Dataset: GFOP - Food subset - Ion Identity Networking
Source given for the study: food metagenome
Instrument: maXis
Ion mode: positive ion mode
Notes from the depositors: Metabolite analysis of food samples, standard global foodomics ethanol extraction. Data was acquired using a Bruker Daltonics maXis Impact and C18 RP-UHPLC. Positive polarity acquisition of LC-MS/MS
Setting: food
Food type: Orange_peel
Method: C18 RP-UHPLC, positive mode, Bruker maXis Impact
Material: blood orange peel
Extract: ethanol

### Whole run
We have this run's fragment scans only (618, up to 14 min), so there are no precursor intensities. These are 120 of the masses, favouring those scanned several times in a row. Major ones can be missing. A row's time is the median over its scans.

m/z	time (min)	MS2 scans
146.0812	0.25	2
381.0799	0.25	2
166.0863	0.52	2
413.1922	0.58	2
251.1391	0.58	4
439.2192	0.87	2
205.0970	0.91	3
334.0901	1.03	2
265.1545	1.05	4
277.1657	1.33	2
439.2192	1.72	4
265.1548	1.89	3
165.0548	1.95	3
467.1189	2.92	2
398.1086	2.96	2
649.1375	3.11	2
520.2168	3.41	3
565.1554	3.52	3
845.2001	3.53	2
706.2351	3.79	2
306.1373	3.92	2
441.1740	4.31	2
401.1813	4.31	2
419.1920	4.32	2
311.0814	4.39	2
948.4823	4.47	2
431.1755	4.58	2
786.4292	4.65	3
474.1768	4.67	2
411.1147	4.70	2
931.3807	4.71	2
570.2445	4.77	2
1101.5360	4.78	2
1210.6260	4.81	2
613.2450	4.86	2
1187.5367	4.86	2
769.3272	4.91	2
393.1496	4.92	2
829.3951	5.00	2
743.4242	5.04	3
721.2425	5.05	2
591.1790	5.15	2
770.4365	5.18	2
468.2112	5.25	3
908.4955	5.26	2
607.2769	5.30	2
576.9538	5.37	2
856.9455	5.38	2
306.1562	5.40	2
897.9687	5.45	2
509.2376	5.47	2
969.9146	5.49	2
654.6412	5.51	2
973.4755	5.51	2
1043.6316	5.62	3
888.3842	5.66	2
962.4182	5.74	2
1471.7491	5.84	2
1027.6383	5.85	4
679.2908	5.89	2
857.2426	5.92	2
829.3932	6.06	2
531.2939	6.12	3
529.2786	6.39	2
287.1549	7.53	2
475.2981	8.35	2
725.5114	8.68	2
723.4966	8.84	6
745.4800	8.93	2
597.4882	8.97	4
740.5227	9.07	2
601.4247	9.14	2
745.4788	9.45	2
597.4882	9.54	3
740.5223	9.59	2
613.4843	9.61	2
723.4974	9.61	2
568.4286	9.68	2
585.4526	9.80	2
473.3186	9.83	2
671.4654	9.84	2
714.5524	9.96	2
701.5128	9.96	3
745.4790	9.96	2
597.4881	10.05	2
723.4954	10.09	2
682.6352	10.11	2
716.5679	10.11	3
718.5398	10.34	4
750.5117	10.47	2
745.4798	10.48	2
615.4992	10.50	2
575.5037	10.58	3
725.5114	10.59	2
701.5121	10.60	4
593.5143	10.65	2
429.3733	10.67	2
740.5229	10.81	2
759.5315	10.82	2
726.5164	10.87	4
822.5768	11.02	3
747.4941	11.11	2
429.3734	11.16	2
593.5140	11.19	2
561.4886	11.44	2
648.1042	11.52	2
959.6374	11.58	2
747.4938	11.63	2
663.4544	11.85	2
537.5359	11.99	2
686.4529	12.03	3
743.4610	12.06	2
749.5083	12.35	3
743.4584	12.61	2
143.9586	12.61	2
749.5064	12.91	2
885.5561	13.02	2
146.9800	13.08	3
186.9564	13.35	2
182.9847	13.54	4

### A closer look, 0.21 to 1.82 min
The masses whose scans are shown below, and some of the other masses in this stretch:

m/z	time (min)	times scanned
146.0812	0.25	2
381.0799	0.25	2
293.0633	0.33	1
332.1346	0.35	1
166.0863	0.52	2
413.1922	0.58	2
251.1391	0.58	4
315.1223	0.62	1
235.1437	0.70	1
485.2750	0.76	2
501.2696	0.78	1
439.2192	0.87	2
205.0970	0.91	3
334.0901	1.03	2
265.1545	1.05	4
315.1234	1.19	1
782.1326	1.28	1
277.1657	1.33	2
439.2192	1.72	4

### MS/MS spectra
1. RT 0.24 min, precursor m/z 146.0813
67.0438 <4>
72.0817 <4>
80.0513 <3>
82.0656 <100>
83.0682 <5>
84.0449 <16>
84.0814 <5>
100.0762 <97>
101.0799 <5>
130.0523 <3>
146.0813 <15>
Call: Level 3: related to the [M+H]+ ion of threonine, CC(O)C(N)C(=O)O, with +C2H2 (+26.0157 Da). 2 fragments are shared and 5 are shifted. That gives C6H11NO3 ([M+H]+). Probably C2H2 more (two carbons and a double bond); the site is not known. The link is tentative.

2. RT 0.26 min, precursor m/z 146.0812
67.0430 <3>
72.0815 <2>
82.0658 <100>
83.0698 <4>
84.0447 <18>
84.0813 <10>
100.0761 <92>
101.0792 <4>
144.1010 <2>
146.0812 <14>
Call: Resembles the [M+H]+ spectrum of threonine (CC(O)C(N)C(=O)O, m/z 120.0655); the precursor differs by +C2H2. 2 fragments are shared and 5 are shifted. That gives C6H11NO3 ([M+H]+). Probably C2H2 more (two carbons and a double bond); the site is not known. The scaffold is a hypothesis.

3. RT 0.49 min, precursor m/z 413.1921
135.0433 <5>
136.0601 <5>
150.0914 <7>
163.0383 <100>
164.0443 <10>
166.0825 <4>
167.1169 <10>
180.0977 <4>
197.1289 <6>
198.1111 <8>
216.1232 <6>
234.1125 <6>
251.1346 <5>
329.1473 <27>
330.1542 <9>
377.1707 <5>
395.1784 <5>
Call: Likely formula C19H28N2O8 ([M+H]+, ion C19H29N2O8+). Confidence 0.94.
Possible structures for C19H28N2O8 [M+H]+ (probability):
- O=C(C=Cc1ccc(O)c(O)c1)NCCCCNCC(=O)C(O)C(O)C(O)CO (in silico) (0.17)
- something else (0.83)

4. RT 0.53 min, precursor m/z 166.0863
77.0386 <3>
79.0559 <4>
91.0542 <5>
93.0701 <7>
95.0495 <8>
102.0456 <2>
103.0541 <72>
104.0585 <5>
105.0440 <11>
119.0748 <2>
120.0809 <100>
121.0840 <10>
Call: C9H11NO2, seen as [M+H]+. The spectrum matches Phenylalanine, NC(Cc1ccccc1)C(=O)O (MSI level 2). (Organic acids and derivatives > Carboxylic acids and derivatives)

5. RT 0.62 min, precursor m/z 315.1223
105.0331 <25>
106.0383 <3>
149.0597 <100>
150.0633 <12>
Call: [M+H]+ of C18H18O5; probably Diethylene glycol dibenzoate, O=C(OCCOCCOC(=O)c1ccccc1)c1ccccc1 or a near isomer. Confidence 0.89.
Possible structures for C18H18O5 [M+H]+ (probability):
- Diethylene glycol dibenzoate, O=C(OCCOCCOC(=O)c1ccccc1)c1ccccc1 (0.42)
- something else (0.58)

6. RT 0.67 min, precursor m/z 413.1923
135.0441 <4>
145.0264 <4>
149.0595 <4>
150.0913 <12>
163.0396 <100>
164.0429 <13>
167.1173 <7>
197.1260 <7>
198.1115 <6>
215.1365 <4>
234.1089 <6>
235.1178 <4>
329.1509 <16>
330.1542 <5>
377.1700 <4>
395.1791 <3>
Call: Likely formula C19H28N2O8 ([M+H]+, ion C19H29N2O8+). Confidence 0.96. Class: Cinnamic acids and derivatives.
Possible structures for C19H28N2O8 [M+H]+ (probability):
- O=C(C=Cc1ccc(O)c(O)c1)NCCCCNCC(=O)C(O)C(O)C(O)CO (in silico) (0.18)
- something else (0.82)

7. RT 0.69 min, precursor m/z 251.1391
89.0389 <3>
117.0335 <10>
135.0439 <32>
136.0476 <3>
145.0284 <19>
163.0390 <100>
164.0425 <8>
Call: Ion formula C13H19N2O3+; adduct and structure open. Confidence 1.00. Class: Cinnamic acids and derivatives.

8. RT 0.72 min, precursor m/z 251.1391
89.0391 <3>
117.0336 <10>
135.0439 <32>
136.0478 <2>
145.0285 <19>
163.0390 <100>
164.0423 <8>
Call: Ion formula C13H19N2O3+; adduct and structure open. Confidence 1.00. Class: Cinnamic acids and derivatives.

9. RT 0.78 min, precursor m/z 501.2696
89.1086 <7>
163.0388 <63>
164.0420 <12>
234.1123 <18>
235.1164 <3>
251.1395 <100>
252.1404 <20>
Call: Ion formula C26H37N4O6+; adduct and structure open. Confidence 1.00. Class: Cinnamic acids and derivatives.

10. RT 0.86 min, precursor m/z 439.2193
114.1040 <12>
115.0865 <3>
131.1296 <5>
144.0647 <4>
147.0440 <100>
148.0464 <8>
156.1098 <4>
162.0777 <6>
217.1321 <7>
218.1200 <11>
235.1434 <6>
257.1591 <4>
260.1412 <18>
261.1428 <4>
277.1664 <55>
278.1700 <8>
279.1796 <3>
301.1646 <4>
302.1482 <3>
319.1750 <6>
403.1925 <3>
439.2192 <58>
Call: Likely formula C20H30N4O7 ([M+H]+, ion C20H31N4O7+). Confidence 0.99. Class: Cinnamic acids and derivatives.
Possible structures for C20H30N4O7 [M+H]+ (probability):
- N=C(NCCCCNC(=O)C=Cc1ccc(O)cc1)NC1OC(CO)C(O)C(O)C1O (in silico) (0.15)
- something else (0.85)

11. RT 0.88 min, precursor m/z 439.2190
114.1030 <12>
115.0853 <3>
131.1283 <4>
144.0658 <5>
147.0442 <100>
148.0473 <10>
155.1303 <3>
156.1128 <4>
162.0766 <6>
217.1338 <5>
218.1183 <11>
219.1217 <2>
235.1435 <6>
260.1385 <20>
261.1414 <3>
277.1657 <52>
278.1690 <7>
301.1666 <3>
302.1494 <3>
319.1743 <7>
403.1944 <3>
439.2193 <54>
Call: Likely formula C20H30N4O7 ([M+H]+, ion C20H31N4O7+). Confidence 0.99. Class: Cinnamic acids and derivatives.
Possible structures for C20H30N4O7 [M+H]+ (probability):
- N=C(NCCCCNC(=O)C=Cc1ccc(O)cc1)NC1OC(CO)C(O)C(O)C1O (in silico) (0.15)
- something else (0.85)

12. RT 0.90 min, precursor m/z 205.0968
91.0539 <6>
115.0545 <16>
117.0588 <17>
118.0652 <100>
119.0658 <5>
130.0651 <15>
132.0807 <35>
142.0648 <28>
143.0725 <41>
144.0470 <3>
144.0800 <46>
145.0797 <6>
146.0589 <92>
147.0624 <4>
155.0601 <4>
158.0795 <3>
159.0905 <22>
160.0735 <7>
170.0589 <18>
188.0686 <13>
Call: Putatively Tryptophan (C11H12N2O2, [M+H]+): c1ccc2[nH]cc(CC(N)C(=O)O)c2c1. Compound class: Organoheterocyclic compounds > Indoles and derivatives.

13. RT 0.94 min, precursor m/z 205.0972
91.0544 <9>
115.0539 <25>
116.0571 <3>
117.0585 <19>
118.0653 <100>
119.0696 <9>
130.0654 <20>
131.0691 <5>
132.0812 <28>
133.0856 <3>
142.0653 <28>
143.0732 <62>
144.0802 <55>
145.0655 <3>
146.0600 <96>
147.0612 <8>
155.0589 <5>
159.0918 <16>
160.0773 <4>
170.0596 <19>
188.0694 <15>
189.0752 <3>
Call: Level 2: Tryptophan | C11H12N2O2 | [M+H]+ | NC(Cc1c[nH]c2ccccc12)C(=O)O. Class: Organoheterocyclic compounds > Indoles and derivatives.

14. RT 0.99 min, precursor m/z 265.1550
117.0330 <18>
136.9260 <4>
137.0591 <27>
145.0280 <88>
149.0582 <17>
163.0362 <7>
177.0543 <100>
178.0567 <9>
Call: Level 3: C14H20N2O3 | [M+H]+ | Feruloylputrescine or isomer | COc1cc(C=CC(=O)NCCCCN)ccc1O. Belongs to Phenylpropanoids and polyketides > Cinnamic acids and derivatives.

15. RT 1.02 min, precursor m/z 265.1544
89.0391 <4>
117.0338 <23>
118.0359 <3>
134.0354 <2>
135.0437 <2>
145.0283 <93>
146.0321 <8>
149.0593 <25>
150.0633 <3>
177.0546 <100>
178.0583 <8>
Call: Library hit: Feruloylputrescine; C14H20N2O3; [M+H]+; COc1cc(C=CC(=O)NCCCCN)ccc1O. Belongs to Phenylpropanoids and polyketides / Cinnamic acids and derivatives.

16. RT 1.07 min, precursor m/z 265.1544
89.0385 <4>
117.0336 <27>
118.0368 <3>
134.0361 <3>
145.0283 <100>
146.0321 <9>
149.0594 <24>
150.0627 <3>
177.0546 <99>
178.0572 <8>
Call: Feruloylputrescine, C14H20N2O3, [M+H]+, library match (level 2). SMILES COc1cc(C=CC(=O)NCCCCN)ccc1O. (Phenylpropanoids and polyketides / Cinnamic acids and derivatives)

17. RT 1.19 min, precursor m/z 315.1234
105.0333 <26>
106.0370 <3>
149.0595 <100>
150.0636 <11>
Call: [M+H]+ of C18H18O5; probably Diethylene glycol dibenzoate, O=C(OCCOCCOC(=O)c1ccccc1)c1ccccc1 or a near isomer. Confidence 0.89.
Possible structures for C18H18O5 [M+H]+ (probability):
- Diethylene glycol dibenzoate, O=C(OCCOCCOC(=O)c1ccccc1)c1ccccc1 (0.42)
- something else (0.58)

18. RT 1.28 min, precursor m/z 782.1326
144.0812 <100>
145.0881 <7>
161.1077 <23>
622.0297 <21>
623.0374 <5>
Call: Fragments with one fitting formula: 161.1077 C10H13N2+, 144.0812 C10H10N+.

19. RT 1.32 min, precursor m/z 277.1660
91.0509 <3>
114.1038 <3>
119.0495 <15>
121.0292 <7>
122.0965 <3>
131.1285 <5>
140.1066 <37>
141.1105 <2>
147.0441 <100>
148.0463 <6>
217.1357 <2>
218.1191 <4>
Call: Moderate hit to Coumaroyl agmatine, NC(N)=NCCCCNC(=O)C=Cc1ccc(O)cc1; C14H20N4O2 as [M+H]+. The formula is firmer than the structure. Class: Phenylpropanoids and polyketides / Cinnamic acids and derivatives.

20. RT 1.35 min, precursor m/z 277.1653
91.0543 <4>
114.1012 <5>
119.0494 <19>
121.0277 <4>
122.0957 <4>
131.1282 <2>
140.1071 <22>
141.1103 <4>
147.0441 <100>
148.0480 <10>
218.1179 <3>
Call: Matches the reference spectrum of Coumaroyl agmatine. Formula C14H20N4O2, ion [M+H]+, structure NC(N)=NCCCCNC(=O)C=Cc1ccc(O)cc1. Belongs to Phenylpropanoids and polyketides / Cinnamic acids and derivatives.

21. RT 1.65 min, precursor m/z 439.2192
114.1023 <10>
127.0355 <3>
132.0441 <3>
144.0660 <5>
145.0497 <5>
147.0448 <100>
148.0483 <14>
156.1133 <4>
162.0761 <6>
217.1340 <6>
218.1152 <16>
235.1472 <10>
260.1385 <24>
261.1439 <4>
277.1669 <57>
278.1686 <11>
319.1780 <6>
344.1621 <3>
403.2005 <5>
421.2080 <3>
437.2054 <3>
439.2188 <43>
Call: Likely formula C20H30N4O7 ([M+H]+, ion C20H31N4O7+). Confidence 0.99. Class: Cinnamic acids and derivatives.
Possible structures for C20H30N4O7 [M+H]+ (probability):
- N=C(NCCCCNC(=O)C=Cc1ccc(O)cc1)NC1OC(CO)C(O)C(O)C1O (in silico) (0.15)
- something else (0.85)

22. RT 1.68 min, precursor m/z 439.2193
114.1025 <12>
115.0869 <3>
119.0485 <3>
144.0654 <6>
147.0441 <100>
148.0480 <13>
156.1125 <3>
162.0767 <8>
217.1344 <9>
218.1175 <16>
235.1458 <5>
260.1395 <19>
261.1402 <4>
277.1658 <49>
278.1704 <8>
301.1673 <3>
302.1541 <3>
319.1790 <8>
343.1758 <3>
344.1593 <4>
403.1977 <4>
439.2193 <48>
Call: Likely formula C20H30N4O7 ([M+H]+, ion C20H31N4O7+). Confidence 0.99. Class: Cinnamic acids and derivatives.
Possible structures for C20H30N4O7 [M+H]+ (probability):
- N=C(NCCCCNC(=O)C=Cc1ccc(O)cc1)NC1OC(CO)C(O)C(O)C1O (in silico) (0.15)
- something else (0.85)

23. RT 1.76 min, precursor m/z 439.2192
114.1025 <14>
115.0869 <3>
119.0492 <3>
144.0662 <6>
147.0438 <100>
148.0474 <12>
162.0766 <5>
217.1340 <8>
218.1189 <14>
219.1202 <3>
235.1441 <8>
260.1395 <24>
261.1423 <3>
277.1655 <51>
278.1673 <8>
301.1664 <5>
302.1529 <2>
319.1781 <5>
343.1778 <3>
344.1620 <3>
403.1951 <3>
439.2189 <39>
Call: Likely formula C20H30N4O7 ([M+H]+, ion C20H31N4O7+). Confidence 0.99. Class: Cinnamic acids and derivatives.
Possible structures for C20H30N4O7 [M+H]+ (probability):
- N=C(NCCCCNC(=O)C=Cc1ccc(O)cc1)NC1OC(CO)C(O)C(O)C1O (in silico) (0.15)
- something else (0.85)

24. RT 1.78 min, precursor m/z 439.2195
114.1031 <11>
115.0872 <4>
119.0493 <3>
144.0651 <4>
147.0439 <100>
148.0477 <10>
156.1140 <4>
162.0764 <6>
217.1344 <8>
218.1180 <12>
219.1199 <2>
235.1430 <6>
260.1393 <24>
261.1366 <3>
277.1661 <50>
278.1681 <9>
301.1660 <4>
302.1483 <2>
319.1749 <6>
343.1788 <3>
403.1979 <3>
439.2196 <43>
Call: Likely formula C20H30N4O7 ([M+H]+, ion C20H31N4O7+). Confidence 0.99. Class: Cinnamic acids and derivatives.
Possible structures for C20H30N4O7 [M+H]+ (probability):
- N=C(NCCCCNC(=O)C=Cc1ccc(O)cc1)NC1OC(CO)C(O)C(O)C1O (in silico) (0.15)
- something else (0.85)

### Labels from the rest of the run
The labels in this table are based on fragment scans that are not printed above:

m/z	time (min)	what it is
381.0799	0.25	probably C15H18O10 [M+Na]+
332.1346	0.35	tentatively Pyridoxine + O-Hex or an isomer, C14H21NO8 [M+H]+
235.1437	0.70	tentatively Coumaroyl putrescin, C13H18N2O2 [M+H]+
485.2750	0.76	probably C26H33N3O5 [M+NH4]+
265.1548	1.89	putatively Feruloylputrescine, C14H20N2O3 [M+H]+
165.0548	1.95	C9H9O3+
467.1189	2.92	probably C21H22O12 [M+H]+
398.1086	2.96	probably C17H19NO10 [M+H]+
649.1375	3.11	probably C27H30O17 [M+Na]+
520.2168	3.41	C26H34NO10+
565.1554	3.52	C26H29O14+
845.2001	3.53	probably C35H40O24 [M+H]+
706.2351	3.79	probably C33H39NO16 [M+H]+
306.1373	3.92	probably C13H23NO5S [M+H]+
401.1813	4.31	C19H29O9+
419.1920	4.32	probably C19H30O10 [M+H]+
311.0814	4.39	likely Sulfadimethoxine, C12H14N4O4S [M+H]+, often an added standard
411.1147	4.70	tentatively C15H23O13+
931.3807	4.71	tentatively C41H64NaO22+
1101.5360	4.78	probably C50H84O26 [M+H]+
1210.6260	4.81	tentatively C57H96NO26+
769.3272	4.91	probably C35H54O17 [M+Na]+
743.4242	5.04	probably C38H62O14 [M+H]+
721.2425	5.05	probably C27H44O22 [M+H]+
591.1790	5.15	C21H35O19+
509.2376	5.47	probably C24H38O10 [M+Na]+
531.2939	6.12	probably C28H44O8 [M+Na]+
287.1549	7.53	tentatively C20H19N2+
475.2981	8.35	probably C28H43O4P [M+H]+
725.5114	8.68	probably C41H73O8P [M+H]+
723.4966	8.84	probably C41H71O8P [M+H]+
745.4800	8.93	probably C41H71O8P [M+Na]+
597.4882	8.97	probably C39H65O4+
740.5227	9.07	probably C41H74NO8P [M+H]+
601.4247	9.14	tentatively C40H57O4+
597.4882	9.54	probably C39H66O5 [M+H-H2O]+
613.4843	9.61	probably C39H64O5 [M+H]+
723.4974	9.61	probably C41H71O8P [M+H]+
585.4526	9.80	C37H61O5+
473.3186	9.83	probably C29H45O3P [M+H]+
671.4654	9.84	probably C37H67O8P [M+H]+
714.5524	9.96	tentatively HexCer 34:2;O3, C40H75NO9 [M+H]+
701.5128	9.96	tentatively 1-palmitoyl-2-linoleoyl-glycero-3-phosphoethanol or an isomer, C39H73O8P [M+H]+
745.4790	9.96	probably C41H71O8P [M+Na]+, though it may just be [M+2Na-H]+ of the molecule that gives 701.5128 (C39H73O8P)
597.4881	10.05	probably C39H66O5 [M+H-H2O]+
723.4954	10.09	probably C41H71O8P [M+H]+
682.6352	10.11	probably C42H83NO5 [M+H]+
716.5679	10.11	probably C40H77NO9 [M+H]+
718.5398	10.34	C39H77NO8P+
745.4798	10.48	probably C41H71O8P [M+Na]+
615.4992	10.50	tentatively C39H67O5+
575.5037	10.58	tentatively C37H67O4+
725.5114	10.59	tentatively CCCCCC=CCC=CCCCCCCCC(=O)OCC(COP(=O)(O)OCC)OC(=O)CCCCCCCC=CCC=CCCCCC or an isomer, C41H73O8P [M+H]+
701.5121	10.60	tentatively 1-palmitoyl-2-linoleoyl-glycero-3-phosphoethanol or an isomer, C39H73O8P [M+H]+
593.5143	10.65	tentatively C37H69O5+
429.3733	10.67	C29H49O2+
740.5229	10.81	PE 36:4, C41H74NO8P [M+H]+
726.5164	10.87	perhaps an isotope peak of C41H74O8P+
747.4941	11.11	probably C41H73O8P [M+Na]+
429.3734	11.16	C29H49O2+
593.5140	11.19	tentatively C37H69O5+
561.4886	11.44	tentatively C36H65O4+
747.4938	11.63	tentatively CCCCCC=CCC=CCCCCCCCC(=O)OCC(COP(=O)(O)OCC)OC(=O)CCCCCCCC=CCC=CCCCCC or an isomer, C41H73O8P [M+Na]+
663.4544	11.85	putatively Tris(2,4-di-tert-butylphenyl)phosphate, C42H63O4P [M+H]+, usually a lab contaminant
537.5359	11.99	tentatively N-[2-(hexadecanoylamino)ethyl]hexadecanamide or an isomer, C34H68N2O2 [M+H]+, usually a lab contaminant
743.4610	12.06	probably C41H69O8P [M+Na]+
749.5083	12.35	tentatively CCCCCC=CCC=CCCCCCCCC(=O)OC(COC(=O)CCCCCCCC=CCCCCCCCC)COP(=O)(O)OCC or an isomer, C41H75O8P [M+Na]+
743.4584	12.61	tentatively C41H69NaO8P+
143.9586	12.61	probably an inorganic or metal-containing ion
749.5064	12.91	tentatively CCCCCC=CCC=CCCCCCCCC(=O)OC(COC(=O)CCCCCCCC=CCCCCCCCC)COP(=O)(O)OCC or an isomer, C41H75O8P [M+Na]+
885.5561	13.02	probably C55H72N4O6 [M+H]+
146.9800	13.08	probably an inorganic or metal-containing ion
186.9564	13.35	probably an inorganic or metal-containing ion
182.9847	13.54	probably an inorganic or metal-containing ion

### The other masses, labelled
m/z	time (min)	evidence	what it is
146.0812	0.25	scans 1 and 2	probably C6H11NO3 [M+H]+
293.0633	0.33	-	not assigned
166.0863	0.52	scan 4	putatively Phenylalanine, C9H11NO2 [M+H]+
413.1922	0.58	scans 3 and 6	probably C19H28N2O8 [M+H]+
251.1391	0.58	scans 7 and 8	C13H19N2O3+
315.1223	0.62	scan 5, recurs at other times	likely Diethylene glycol dibenzoate or an isomer, C18H18O5 [M+H]+, usually a lab contaminant (perhaps background, or a peak's tail)
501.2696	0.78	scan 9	C26H37N4O6+
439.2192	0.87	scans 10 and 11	probably C20H30N4O7 [M+H]+
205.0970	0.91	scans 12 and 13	putatively Tryptophan, C11H12N2O2 [M+H]+
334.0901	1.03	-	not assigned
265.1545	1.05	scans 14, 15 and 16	putatively Feruloylputrescine, C14H20N2O3 [M+H]+
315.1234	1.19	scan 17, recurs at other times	likely Diethylene glycol dibenzoate or an isomer, C18H18O5 [M+H]+, usually a lab contaminant (perhaps background, or a peak's tail)
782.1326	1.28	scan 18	not assigned
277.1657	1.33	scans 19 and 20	putatively Coumaroyl agmatine, C14H20N4O2 [M+H]+
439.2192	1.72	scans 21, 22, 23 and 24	probably C20H30N4O7 [M+H]+
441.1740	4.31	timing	probably [M+Na]+ of the molecule that gives 419.1920 (C19H30O10)
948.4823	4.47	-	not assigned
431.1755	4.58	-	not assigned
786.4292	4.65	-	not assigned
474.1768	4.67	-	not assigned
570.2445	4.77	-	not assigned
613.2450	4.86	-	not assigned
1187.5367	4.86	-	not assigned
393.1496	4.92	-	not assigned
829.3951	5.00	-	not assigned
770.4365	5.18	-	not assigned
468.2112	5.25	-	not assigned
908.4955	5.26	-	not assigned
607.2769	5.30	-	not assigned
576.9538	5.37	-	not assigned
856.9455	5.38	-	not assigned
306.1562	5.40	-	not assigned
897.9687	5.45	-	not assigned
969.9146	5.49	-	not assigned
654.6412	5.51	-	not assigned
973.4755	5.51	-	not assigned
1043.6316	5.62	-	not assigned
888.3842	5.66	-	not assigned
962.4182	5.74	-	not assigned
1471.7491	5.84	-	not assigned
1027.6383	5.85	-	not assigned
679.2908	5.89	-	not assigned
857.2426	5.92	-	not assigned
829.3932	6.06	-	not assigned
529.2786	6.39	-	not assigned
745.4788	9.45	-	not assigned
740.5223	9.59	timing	probably [M+NH4]+ of the molecule that gives 723.4974 (C41H71O8P)
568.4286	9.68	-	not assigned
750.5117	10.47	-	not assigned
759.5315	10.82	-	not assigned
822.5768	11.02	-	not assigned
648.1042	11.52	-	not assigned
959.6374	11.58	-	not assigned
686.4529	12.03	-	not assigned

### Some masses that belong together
- At 4.32 min, 2 masses probably come from one molecule, C19H30O10: 419.1920 [M+H]+ and 441.1740 [M+Na]+.
- At 9.61 min, 2 masses probably come from one molecule, C41H71O8P: 723.4974 [M+H]+ and 740.5223 [M+NH4]+.